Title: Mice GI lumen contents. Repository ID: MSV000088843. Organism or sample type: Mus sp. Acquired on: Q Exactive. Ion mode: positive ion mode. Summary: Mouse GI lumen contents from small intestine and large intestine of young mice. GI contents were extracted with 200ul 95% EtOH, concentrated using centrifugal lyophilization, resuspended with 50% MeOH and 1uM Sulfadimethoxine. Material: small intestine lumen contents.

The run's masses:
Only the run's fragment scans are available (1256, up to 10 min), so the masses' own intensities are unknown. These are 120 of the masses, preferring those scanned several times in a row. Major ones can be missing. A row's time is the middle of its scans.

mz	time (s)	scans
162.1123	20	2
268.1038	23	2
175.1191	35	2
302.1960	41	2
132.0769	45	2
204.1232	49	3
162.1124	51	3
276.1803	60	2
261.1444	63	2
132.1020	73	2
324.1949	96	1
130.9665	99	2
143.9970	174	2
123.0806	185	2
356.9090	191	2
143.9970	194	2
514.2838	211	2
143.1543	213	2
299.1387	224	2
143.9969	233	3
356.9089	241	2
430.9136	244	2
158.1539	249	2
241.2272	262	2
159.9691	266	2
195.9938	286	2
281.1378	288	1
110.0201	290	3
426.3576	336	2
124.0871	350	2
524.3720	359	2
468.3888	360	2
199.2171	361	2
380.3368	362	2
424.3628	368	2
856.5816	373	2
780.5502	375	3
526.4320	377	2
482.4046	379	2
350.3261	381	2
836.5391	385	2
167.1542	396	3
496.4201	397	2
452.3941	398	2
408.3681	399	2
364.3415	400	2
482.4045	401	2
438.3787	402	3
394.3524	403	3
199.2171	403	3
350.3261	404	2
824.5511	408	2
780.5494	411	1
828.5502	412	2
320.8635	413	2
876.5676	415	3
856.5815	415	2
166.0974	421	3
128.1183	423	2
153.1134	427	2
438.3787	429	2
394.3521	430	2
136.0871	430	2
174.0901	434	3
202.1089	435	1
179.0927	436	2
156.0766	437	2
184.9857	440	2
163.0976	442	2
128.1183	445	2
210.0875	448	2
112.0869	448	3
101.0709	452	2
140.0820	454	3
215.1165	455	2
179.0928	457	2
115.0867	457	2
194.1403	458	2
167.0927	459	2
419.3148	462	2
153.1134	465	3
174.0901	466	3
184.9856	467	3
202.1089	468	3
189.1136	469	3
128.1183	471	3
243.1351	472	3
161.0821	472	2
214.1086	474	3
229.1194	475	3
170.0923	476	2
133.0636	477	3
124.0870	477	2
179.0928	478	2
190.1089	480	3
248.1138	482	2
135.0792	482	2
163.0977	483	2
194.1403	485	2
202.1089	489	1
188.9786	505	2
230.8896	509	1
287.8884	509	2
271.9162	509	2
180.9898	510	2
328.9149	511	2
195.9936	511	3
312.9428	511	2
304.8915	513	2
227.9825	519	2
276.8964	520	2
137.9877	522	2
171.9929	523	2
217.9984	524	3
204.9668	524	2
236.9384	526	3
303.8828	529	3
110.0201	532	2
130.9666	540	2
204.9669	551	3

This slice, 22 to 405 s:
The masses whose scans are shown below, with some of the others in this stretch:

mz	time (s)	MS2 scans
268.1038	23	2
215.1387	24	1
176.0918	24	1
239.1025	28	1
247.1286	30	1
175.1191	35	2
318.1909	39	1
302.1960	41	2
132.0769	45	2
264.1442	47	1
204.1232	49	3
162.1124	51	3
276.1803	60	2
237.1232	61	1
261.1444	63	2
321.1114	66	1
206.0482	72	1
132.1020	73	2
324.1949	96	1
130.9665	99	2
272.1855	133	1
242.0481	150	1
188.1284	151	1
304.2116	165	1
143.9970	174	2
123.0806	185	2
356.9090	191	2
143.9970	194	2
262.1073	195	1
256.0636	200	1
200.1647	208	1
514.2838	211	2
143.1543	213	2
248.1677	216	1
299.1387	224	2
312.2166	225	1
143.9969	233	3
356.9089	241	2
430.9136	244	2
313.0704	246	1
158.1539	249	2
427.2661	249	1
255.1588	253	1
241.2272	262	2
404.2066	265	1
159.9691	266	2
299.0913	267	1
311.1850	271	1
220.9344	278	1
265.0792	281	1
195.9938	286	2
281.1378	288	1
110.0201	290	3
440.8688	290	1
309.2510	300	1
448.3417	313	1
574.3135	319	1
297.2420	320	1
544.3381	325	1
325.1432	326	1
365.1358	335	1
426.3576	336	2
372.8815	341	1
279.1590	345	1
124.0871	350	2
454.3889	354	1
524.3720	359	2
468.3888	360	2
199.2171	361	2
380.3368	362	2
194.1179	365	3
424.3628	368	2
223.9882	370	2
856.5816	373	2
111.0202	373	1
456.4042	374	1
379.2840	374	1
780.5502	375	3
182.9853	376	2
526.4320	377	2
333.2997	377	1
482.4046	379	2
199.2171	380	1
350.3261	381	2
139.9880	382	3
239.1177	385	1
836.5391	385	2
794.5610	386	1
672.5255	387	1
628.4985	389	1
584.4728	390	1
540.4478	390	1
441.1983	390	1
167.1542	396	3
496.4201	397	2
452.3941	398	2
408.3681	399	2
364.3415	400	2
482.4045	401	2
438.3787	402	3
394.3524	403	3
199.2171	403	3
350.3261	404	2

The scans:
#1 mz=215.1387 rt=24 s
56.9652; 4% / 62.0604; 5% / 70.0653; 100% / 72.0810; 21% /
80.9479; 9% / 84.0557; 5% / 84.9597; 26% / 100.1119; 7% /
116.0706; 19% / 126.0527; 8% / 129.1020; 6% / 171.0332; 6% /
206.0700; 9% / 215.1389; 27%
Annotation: Ion C10H19N2O3+, likely [M+H]+ of C10H18N2O3; structure open.
Peak formulas, by exact mass: 215.1389 = C10H19N2O3+ (precursor); 129.1020 = C6H13N2O+; 116.0706 = C5H10NO2+; 100.1119 = C6H14N+; 72.0810 = C4H10N+; 70.0653 = C4H8N+; 62.0604 = C2H8NO+

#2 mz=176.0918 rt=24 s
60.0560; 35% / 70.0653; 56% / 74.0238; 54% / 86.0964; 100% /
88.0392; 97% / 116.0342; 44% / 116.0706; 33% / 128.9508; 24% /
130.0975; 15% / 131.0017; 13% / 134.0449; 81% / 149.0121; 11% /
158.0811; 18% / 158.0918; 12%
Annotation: Ion C7H14NO4+, likely [M+H]+ of C7H13NO4; structure open.
Peak formulas, by exact mass: 158.0811 = C7H12NO3+; 134.0449 = C4H8NO4+; 116.0706 = C5H10NO2+; 116.0342 = C4H6NO3+; 88.0392 = C3H6NO2+; 86.0964 = C5H12N+; 74.0238 = C2H4NO2+; 70.0653 = C4H8N+

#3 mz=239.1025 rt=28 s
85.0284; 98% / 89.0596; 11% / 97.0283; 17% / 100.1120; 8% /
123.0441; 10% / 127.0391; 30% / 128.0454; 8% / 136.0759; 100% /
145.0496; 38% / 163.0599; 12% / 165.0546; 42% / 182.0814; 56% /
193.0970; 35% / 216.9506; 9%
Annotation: Precursor ion composition C11H15N2O4+; no structure assigned.
Peak formulas, by exact mass: 193.0970 = C10H13N2O2+; 182.0814 = C9H12NO3+; 165.0546 = C9H9O3+; 145.0496 = C6H9O4+; 136.0759 = C8H10NO+; 127.0391 = C6H7O3+; 123.0441 = C7H7O2+; 97.0283 = C5H5O2+; 89.0596 = C4H9O2+; 85.0284 = C4H5O2+

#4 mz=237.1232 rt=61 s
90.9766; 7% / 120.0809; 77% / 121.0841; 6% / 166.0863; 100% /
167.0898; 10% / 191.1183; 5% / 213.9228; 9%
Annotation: Composition C12H17N2O3+; not identified further.
Peak formulas, by exact mass: 191.1183 = C11H15N2O+; 166.0863 = C9H12NO2+; 120.0809 = C8H10N+
Structure candidates for C12H16N2O3 [M+H]+, most likely first: 0.29 Ala-phe, CC(N)C(=O)NC(Cc1ccccc1)C(=O)O; 0.08 2-(ethylcarbamoylamino)-3-phenylpropanoic acid, CCNC(=O)NC(Cc1ccccc1)C(=O)O; 0.03 beta-Ala-Phe, NCCC(=O)NC(Cc1ccccc1)C(=O)O; 0.60 something else

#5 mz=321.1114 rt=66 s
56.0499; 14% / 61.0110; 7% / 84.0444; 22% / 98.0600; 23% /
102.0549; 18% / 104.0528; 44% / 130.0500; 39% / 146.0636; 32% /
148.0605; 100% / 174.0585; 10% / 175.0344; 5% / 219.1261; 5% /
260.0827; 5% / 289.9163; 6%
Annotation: Ion C12H21N2O6S+, likely [M+H]+ of C12H20N2O6S; structure open.
Peak formulas, by exact mass: 175.0344 = C5H7N2O5+; 174.0585 = C7H12NO2S+; 148.0605 = C5H10NO4+; 146.0636 = C6H12NOS+; 130.0500 = C5H8NO3+; 104.0528 = C4H10NS+; 102.0549 = C4H8NO2+; 98.0600 = C5H8NO+; 84.0444 = C4H6NO+; 61.0110 = C2H5S+; 56.0499 = C3H6N+
Structure candidates for C12H20N2O6S [M+H]+, most likely first: 0.23 CSCCC(NC(C)=O)C(=O)NC(CCC(=O)O)C(=O)O (in silico); 0.77 something else

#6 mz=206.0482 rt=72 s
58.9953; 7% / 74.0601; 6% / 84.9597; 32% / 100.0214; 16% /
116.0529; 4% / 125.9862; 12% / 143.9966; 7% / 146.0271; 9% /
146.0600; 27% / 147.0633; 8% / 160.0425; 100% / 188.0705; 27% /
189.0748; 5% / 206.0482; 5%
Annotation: Ion C7H12NO4S+, likely [M+H]+ of C7H11NO4S; structure open.
Peak formulas, by exact mass: 206.0482 = C7H12NO4S+ (precursor); 160.0425 = C6H10NO2S+; 146.0271 = C5H8NO2S+; 125.9862 = CH4NO4S+; 116.0529 = C5H10NS+; 100.0214 = C4H6NS+; 74.0601 = C3H8NO+; 58.9953 = C2H3S+

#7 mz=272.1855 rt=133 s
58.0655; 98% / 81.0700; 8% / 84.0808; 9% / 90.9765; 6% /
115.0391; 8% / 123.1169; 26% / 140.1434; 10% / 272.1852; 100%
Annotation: Ion C14H26NO4+, likely [M+H]+ of C14H25NO4; structure open.
Peak formulas, by exact mass: 272.1852 = C14H26NO4+ (precursor); 140.1434 = C9H18N+; 123.1169 = C9H15+; 115.0391 = C5H7O3+; 84.0808 = C5H10N+; 81.0700 = C6H9+; 58.0655 = C3H8N+
Structure candidates for C14H25NO4 [M+H]+, most likely first: 0.25 COC(=O)CCC(=O)OC1CC(C)(C)NC(C)(C)C1; 0.23 CC1(C)CC(OC(=O)CCCC(=O)O)CC(C)(C)N1; 0.04 CC(CC(=O)OC1CC(C)(C)NC(C)(C)C1)C(=O)O; 0.48 something else

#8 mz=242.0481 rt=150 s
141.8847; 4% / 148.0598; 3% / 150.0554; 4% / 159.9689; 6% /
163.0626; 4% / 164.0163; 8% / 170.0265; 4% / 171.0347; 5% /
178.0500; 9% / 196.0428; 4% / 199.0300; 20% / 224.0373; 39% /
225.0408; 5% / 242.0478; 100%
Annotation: Ion C10H12NO4S+, likely [M+H]+ of C10H11NO4S; structure open.
Peak formulas, by exact mass: 242.0478 = C10H12NO4S+ (precursor); 224.0373 = C10H10NO3S+; 199.0300 = C8H9NO3S+•; 196.0428 = C9H10NO2S+; 178.0500 = C9H8NO3+; 171.0347 = C7H9NO2S+•; 170.0265 = C7H8NO2S+; 164.0163 = C8H6NOS+; 150.0554 = C8H8NO2+

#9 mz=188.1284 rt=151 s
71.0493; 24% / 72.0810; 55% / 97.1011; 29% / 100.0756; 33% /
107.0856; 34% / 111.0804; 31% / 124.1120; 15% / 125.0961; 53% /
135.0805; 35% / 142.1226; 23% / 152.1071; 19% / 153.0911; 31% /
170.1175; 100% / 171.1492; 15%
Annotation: Ion C9H18NO3+, likely [M+H]+ of C9H17NO3; structure open.
Peak formulas, by exact mass: 170.1175 = C9H16NO2+; 153.0911 = C9H13O2+; 152.1071 = C9H14NO+; 142.1226 = C8H16NO+; 135.0805 = C9H11O+; 125.0961 = C8H13O+; 124.1120 = C8H14N+; 111.0804 = C7H11O+; 107.0856 = C8H11+; 100.0756 = C5H10NO+; 97.1011 = C7H13+; 72.0810 = C4H10N+; 71.0493 = C4H7O+
Structure candidates for C9H17NO3 [M+H]+, most likely first: 0.52 9-amino-9-oxononanoic acid, NC(=O)CCCCCCCC(=O)O; 0.07 8-amino-7-oxononanoic acid, CC(N)C(=O)CCCCCC(=O)O; 0.05 8-amino-2-methyl-8-oxooctanoic acid, CC(CCCCCC(N)=O)C(=O)O; 0.36 something else

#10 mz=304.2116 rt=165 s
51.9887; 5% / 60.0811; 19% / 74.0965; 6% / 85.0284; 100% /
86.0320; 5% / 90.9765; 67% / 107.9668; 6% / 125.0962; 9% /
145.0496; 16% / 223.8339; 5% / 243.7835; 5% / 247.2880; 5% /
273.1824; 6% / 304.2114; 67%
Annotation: CAR 8:0;O, C15H29NO5, [M+H]+; acylcarnitine by its class-specific fragments.
Peak formulas, by exact mass: 304.2114 = C15H30NO5+ (precursor); 145.0496 = C6H9O4+; 125.0962 = C8H13O+; 85.0284 = C4H5O2+; 74.0965 = C4H12N+; 60.0811 = C3H10N+

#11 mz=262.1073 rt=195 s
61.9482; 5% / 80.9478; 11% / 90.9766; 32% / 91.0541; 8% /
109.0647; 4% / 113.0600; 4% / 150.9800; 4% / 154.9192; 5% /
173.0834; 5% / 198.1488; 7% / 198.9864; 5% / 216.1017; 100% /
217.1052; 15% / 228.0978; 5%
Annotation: Composition C14H16NO4+; not identified further.
Peak formulas, by exact mass: 216.1017 = C13H14NO2+; 113.0600 = C6H9O2+; 109.0647 = C7H9O+; 91.0541 = C7H7+

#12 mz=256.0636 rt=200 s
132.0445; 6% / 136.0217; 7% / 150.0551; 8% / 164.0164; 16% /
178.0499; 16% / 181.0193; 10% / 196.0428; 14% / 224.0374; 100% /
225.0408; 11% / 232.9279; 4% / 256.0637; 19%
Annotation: Ion C11H14NO4S+, likely [M+H]+ of C11H13NO4S; structure open.
Peak formulas, by exact mass: 256.0637 = C11H14NO4S+ (precursor); 224.0374 = C10H10NO3S+; 196.0428 = C9H10NO2S+; 181.0193 = C8H7NO2S+•; 178.0499 = C9H8NO3+; 164.0164 = C8H6NOS+; 150.0551 = C8H8NO2+; 136.0217 = C7H6NS+; 132.0445 = C8H6NO+

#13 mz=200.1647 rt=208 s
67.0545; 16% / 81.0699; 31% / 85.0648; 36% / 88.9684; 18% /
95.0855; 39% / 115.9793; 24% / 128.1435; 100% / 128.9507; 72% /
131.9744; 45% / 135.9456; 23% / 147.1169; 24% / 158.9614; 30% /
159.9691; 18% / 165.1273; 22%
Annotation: Composition C11H22NO2+; not identified further.
Peak formulas, by exact mass: 165.1273 = C11H17O+; 147.1169 = C11H15+; 95.0855 = C7H11+; 85.0648 = C5H9O+; 81.0699 = C6H9+; 67.0545 = C5H7+

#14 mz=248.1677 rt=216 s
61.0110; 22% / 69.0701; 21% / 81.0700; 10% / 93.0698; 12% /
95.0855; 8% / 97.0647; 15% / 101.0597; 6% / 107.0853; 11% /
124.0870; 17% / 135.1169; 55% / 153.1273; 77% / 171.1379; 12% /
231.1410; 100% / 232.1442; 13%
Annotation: Composition C12H26NO2S+; not identified further.
Peak formulas, by exact mass: 231.1410 = C12H23O2S+; 171.1379 = C10H19O2+; 153.1273 = C10H17O+; 135.1169 = C10H15+; 107.0853 = C8H11+; 101.0597 = C5H9O2+; 97.0647 = C6H9O+; 95.0855 = C7H11+; 93.0698 = C7H9+; 81.0700 = C6H9+; 69.0701 = C5H9+; 61.0110 = C2H5S+

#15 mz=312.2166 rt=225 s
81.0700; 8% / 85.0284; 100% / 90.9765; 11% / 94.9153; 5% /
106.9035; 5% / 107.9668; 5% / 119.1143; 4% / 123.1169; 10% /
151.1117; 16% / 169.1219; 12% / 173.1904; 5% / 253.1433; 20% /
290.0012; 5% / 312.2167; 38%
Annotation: Composition C17H30NO4+; not identified further.
Peak formulas, by exact mass: 312.2167 = C17H30NO4+ (precursor); 253.1433 = C14H21O4+; 173.1904 = C11H25O+; 169.1219 = C10H17O2+; 151.1117 = C10H15O+; 123.1169 = C9H15+; 85.0284 = C4H5O2+; 81.0700 = C6H9+

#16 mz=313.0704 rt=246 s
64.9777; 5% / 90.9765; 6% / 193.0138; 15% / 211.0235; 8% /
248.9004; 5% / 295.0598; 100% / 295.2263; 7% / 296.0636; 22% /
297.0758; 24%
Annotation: Ion C17H13O6+, likely [M+H]+ of C17H12O6; structure open.
Peak formulas, by exact mass: 295.0598 = C17H11O5+; 211.0235 = C9H7O6+; 193.0138 = C9H5O5+

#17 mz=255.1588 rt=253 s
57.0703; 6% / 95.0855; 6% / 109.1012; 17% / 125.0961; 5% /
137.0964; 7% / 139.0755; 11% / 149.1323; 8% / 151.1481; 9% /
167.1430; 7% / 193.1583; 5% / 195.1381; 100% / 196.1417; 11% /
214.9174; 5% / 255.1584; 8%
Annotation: Composition C14H23O4+; not identified further.
Peak formulas, by exact mass: 255.1584 = C14H23O4+ (precursor); 195.1381 = C12H19O2+; 193.1583 = C13H21O+; 167.1430 = C11H19O+; 151.1481 = C11H19+; 149.1323 = C11H17+; 139.0755 = C8H11O2+; 137.0964 = C9H13O+; 125.0961 = C8H13O+; 109.1012 = C8H13+; 95.0855 = C7H11+; 57.0703 = C4H9+

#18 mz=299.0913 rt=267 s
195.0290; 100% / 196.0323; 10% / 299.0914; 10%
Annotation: Ion C17H15O5+, likely [M+H]+ of C17H14O5; structure open.
Peak formulas, by exact mass: 299.0914 = C17H15O5+ (precursor); 195.0290 = C9H7O5+
Structure candidates for C17H14O5 [M+H]+, most likely first: 0.04 Lawinal, Cc1c(O)c(C=O)c2c(c1O)C(=O)CC(c1ccccc1)O2; 0.04 O=Cc1c(O)c(C=O)c2c(c1O)CCC(c1ccccc1)O2; 0.03 8-formyl7-hydroxy-5-methoxyflavanone, COc1cc(O)c(C=O)c2c1C(=O)CC(c1ccccc1)O2; 0.89 something else

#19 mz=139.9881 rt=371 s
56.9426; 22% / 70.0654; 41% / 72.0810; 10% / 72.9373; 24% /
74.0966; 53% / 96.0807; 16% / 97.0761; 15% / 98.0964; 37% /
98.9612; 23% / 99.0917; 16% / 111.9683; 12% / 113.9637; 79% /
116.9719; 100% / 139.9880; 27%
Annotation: Likely inorganic or metal-containing ion. A better scan would help confirm this.

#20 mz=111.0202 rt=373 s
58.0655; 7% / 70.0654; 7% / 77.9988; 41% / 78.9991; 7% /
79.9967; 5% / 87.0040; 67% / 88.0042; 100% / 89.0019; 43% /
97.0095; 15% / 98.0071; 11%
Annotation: No confident match or formula.

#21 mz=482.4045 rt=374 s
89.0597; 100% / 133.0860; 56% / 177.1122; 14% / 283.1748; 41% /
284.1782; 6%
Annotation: Ion C25H56NO7+, likely [M+NH4]+ of C25H52O7; structure open. Class: Organooxygen compounds.
Peak formulas, by exact mass: 283.1748 = C12H27O7+
Structure candidates for C25H52O7 [M+NH4]+, most likely first: 0.27 CCCCCCCCCCCCCOCCOCCOCCOCCOCCOCCO; 0.08 CCCCCCCCCCCC(C)OCCOCCOCCOCCOCCOCCO (in silico); 0.65 something else

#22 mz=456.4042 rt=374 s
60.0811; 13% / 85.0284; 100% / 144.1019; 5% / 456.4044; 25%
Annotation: Best ion formula, uncertain: C27H54NO4+. A better scan would help confirm this.
Peak formulas, by exact mass: 456.4044 = C27H54NO4+ (precursor); 144.1019 = C7H14NO2+; 85.0284 = C4H5O2+; 60.0811 = C3H10N+

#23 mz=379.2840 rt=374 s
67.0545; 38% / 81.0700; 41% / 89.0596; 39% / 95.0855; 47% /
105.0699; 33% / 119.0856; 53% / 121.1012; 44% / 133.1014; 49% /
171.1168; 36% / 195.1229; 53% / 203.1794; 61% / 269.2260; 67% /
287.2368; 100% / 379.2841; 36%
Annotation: Ion C23H39O4+, likely [M+H]+ of C23H38O4; structure open.
Peak formulas, by exact mass: 379.2841 = C23H39O4+ (precursor); 287.2368 = C20H31O+; 269.2260 = C20H29+; 203.1794 = C15H23+; 171.1168 = C13H15+; 133.1014 = C10H13+; 121.1012 = C9H13+; 119.0856 = C9H11+; 105.0699 = C8H9+; 95.0855 = C7H11+; 81.0700 = C6H9+; 67.0545 = C5H7+

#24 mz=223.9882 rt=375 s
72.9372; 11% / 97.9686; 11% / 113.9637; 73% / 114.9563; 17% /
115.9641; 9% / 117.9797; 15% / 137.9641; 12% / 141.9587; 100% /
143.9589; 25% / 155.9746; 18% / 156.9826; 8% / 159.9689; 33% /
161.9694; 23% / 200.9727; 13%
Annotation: Likely inorganic or metal-containing ion.

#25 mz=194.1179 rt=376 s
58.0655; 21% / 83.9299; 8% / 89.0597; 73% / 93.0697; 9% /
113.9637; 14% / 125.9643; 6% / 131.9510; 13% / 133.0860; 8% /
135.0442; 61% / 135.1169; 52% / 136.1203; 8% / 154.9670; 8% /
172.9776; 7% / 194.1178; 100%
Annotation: Best ion formula, uncertain: C11H16NO2+.
Peak formulas, by exact mass: 194.1178 = C11H16NO2+ (precursor); 135.1169 = C10H15+; 135.0442 = C8H7O2+; 93.0697 = C7H9+; 58.0655 = C3H8N+

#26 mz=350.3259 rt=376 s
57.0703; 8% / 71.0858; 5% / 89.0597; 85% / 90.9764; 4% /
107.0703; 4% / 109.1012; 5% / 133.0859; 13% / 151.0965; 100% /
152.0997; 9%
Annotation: [M+NH4]+ of C19H40O4; a weak lead is 2-[2-(2-tridecoxyethoxy)ethoxy]ethanol, CCCCCCCCCCCCCOCCOCCOCCO or something close to it. Class: Organooxygen compounds.
Peak formulas, by exact mass: 151.0965 = C6H15O4+; 109.1012 = C8H13+; 107.0703 = C4H11O3+; 71.0858 = C5H11+; 57.0703 = C4H9+

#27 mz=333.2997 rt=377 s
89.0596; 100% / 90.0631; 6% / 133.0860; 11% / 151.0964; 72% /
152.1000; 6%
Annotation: Elutes with scan 26, and together they fit one molecule, C19H40O4, as [M+NH4]+ there and [M+H]+ here. [M+H]+ of C19H40O4; a weak lead is 2-[2-(2-tridecoxyethoxy)ethoxy]ethanol, CCCCCCCCCCCCCOCCOCCOCCO or something close to it.
Peak formulas, by exact mass: 151.0964 = C6H15O4+

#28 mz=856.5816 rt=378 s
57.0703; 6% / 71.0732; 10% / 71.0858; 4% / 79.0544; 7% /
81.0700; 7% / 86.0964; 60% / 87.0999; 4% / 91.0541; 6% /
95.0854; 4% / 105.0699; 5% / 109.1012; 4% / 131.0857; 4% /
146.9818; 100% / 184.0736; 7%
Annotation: Probably PC 40:6, C48H84NO8P, as [M+Na]+.
Peak formulas, by exact mass: 146.9818 = C2H5NaO4P+; 131.0857 = C10H11+; 109.1012 = C8H13+; 105.0699 = C8H9+; 95.0854 = C7H11+; 91.0541 = C7H7+; 86.0964 = C5H12N+; 81.0700 = C6H9+; 79.0544 = C6H7+; 71.0858 = C5H11+; 57.0703 = C4H9+

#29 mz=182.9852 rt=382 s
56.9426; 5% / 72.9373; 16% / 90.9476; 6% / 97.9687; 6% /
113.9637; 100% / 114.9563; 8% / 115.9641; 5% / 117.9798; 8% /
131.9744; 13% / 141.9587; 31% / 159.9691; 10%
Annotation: Likely inorganic or metal-containing ion.

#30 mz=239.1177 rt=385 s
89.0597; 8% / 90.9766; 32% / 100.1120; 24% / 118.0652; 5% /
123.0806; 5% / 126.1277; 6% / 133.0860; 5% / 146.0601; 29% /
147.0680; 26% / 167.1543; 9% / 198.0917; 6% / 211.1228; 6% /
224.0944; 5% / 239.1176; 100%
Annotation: Ion C15H15N2O+, likely [M+H]+ of C15H14N2O; structure open. A better scan would help confirm this.
Peak formulas, by exact mass: 239.1176 = C15H15N2O+ (precursor); 224.0944 = C14H12N2O+•; 211.1228 = C14H15N2+; 198.0917 = C13H12NO+; 147.0680 = C9H9NO+•; 146.0601 = C9H8NO+; 123.0806 = C8H11O+; 118.0652 = C8H8N+
Structure candidates for C15H14N2O [M+H]+, most likely first: 0.09 1-methyl-3-(pyridin-4-ylmethyl)-3H-indol-2-one, CN1C(=O)C(Cc2ccncc2)c2ccccc21; 0.03 1-methyl-3-(pyridin-3-ylmethyl)-3H-indol-2-one, CN1C(=O)C(Cc2cccnc2)c2ccccc21; 0.88 something else

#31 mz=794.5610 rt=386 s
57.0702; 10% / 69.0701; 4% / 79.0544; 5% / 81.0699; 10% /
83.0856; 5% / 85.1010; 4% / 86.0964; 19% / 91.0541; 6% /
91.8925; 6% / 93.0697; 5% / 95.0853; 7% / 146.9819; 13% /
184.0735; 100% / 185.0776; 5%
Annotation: Best ion formula, uncertain: C45H79NO8P+. The selected precursor is its M+2 isotope peak.

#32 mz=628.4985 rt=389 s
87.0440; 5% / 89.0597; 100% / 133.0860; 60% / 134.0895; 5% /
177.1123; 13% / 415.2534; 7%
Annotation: [M+NH4]+ of C32H66O10; a weak lead is CCCCCCCCCCCCCCOCCOCCOCCOCCOCCOCCOCCOCCOCCO or something close to it.
Peak formulas, by exact mass: 415.2534 = C18H39O10+; 177.1123 = C8H17O4+; 133.0860 = C6H13O3+; 89.0597 = C4H9O2+; 87.0440 = C4H7O2+

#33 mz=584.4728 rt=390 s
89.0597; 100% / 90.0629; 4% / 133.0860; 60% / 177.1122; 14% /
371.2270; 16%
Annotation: [M+NH4]+ of C30H62O9; a weak lead is CCCCCCCCCCCCCCOCCOCCOCCOCCOCCOCCOCCOCCO or something close to it.
Peak formulas, by exact mass: 371.2270 = C16H35O9+; 177.1122 = C8H17O4+; 133.0860 = C6H13O3+; 89.0597 = C4H9O2+

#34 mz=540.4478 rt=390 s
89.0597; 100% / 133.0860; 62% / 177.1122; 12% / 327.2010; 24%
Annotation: [M+NH4]+ of C28H58O8; a weak lead is CCCCCCCCCCCCCCOCCOCCOCCOCCOCCOCCOCCO or something close to it.
Peak formulas, by exact mass: 327.2010 = C14H31O8+

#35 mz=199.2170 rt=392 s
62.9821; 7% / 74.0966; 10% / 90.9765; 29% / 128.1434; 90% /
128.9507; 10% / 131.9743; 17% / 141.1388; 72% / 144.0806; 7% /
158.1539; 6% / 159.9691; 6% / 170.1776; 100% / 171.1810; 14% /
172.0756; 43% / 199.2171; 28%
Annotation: Tentative formulas, best first: C12H27N2+ 0.29. Low-mass fragments fit 141.1388 C8H17N2+, 128.1434 C8H18N+, 74.0966 C4H12N+.

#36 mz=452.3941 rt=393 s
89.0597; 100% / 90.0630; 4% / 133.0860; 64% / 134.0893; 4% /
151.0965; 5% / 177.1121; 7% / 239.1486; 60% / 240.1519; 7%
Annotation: Likely CCCCCCCCCCCCCCOCCOCCOCCOCCOCCO or a close isomer (C24H50O6, [M+NH4]+). Class: Organooxygen compounds.
Peak formulas, by exact mass: 239.1486 = C10H23O6+; 151.0965 = C6H15O4+

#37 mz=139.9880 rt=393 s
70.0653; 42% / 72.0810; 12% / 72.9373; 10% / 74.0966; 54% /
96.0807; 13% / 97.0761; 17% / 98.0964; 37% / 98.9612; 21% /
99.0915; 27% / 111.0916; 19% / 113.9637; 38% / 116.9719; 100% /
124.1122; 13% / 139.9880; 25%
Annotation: Likely inorganic or metal-containing ion. A better scan would help confirm this.

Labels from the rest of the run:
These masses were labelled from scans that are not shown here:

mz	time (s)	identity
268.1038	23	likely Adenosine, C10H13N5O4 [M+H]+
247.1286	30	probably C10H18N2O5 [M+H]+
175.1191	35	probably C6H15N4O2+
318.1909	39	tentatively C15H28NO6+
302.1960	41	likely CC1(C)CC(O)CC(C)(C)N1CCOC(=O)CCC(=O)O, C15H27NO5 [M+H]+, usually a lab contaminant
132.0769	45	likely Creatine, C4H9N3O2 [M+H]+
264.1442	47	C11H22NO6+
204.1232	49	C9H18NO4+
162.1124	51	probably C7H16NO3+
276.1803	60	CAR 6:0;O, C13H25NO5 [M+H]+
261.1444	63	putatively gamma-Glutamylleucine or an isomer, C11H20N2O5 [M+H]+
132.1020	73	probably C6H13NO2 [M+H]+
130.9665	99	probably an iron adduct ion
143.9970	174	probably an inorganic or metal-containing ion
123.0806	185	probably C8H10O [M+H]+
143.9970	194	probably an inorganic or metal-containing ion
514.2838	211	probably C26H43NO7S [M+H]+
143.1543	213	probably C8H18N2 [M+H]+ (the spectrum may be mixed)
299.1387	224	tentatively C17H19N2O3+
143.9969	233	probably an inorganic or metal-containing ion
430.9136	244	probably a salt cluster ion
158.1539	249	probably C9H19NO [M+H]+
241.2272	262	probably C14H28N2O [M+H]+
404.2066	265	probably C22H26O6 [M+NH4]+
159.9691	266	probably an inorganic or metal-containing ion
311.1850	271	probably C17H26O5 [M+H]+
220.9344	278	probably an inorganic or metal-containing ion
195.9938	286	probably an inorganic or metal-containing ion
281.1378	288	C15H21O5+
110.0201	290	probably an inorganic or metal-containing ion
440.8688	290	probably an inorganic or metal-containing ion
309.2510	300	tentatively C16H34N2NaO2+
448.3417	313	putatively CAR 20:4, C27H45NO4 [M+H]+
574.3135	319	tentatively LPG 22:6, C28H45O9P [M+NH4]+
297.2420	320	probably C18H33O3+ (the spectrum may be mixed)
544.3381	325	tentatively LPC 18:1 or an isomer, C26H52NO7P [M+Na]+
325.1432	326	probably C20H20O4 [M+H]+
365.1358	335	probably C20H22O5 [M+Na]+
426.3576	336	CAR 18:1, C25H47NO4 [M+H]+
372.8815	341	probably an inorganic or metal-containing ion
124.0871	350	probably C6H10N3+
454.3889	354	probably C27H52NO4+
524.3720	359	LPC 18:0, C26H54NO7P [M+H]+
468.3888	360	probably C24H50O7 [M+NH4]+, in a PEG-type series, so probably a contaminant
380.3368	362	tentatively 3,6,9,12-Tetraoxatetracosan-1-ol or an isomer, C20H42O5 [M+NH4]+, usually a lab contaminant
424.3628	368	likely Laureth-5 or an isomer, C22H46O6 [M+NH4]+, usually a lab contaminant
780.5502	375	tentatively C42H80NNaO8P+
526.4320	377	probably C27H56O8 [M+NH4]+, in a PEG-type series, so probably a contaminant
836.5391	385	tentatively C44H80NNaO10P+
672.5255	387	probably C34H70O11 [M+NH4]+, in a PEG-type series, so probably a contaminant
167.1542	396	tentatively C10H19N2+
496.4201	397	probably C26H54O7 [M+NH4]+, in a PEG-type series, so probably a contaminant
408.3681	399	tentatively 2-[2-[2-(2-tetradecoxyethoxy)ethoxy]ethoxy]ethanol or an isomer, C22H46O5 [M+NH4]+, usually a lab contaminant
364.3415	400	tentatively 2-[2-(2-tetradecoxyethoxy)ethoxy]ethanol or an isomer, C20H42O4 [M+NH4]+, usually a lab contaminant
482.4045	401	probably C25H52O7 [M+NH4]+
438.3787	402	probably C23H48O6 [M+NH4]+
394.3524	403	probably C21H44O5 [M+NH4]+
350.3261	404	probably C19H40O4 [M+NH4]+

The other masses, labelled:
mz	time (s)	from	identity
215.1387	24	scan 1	probably C10H18N2O3 [M+H]+
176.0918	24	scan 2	probably C7H13NO4 [M+H]+
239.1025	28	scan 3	C11H15N2O4+
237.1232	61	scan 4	C12H17N2O3+
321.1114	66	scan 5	probably C12H20N2O6S [M+H]+
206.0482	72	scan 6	probably C7H11NO4S [M+H]+
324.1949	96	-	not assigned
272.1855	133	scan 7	probably C14H25NO4 [M+H]+
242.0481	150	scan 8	probably C10H11NO4S [M+H]+
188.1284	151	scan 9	probably C9H17NO3 [M+H]+
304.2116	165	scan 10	CAR 8:0;O, C15H29NO5 [M+H]+
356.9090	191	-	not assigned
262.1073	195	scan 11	C14H16NO4+
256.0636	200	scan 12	probably C11H13NO4S [M+H]+
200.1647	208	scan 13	C11H22NO2+
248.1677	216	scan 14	C12H26NO2S+
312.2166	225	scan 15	C17H30NO4+
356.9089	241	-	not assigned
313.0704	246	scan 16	probably C17H12O6 [M+H]+
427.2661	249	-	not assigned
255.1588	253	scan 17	C14H23O4+
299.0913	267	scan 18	probably C17H14O5 [M+H]+
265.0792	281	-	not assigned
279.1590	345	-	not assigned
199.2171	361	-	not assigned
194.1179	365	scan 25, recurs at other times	tentatively C11H16NO2+ (perhaps background, or a peak's tail)
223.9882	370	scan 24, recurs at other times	probably an inorganic or metal-containing ion (perhaps background, or a peak's tail)
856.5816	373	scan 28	likely PC 40:6, C48H84NO8P [M+Na]+
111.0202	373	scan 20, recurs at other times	not assigned (perhaps background, or a peak's tail)
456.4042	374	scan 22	tentatively C27H54NO4+
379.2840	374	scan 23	probably C23H38O4 [M+H]+
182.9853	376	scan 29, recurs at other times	probably an inorganic or metal-containing ion (perhaps background, or a peak's tail)
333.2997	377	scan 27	tentatively 2-[2-(2-tridecoxyethoxy)ethoxy]ethanol or an isomer, C19H40O4 [M+H]+, usually a lab contaminant
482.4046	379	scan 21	probably C25H52O7 [M+NH4]+, in a PEG-type series, so probably a contaminant
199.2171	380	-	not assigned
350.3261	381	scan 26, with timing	probably [M+NH4]+ of the molecule that gives 333.2997 (tentatively 2-[2-(2-tridecoxyethoxy)ethoxy]ethanol or an isomer), usually a lab contaminant
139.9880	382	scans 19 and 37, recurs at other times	probably an inorganic or metal-containing ion (perhaps background, or a peak's tail)
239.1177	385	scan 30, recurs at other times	probably C15H14N2O [M+H]+ (perhaps background, or a peak's tail)
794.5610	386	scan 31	perhaps an isotope peak of C45H79NO8P+
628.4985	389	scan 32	tentatively CCCCCCCCCCCCCCOCCOCCOCCOCCOCCOCCOCCOCCOCCO or an isomer, C32H66O10 [M+NH4]+, usually a lab contaminant
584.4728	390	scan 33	tentatively CCCCCCCCCCCCCCOCCOCCOCCOCCOCCOCCOCCOCCO or an isomer, C30H62O9 [M+NH4]+, usually a lab contaminant
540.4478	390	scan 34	tentatively CCCCCCCCCCCCCCOCCOCCOCCOCCOCCOCCOCCO or an isomer, C28H58O8 [M+NH4]+, usually a lab contaminant
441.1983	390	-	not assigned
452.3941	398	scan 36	likely CCCCCCCCCCCCCCOCCOCCOCCOCCOCCO or an isomer, C24H50O6 [M+NH4]+, usually a lab contaminant
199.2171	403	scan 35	not assigned

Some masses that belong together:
- At 377 s, 2 masses probably come from one molecule, tentatively 2-[2-(2-tridecoxyethoxy)ethoxy]ethanol or an isomer (C19H40O4), usually a lab contaminant: 333.2997 [M+H]+ and 350.3261 [M+NH4]+.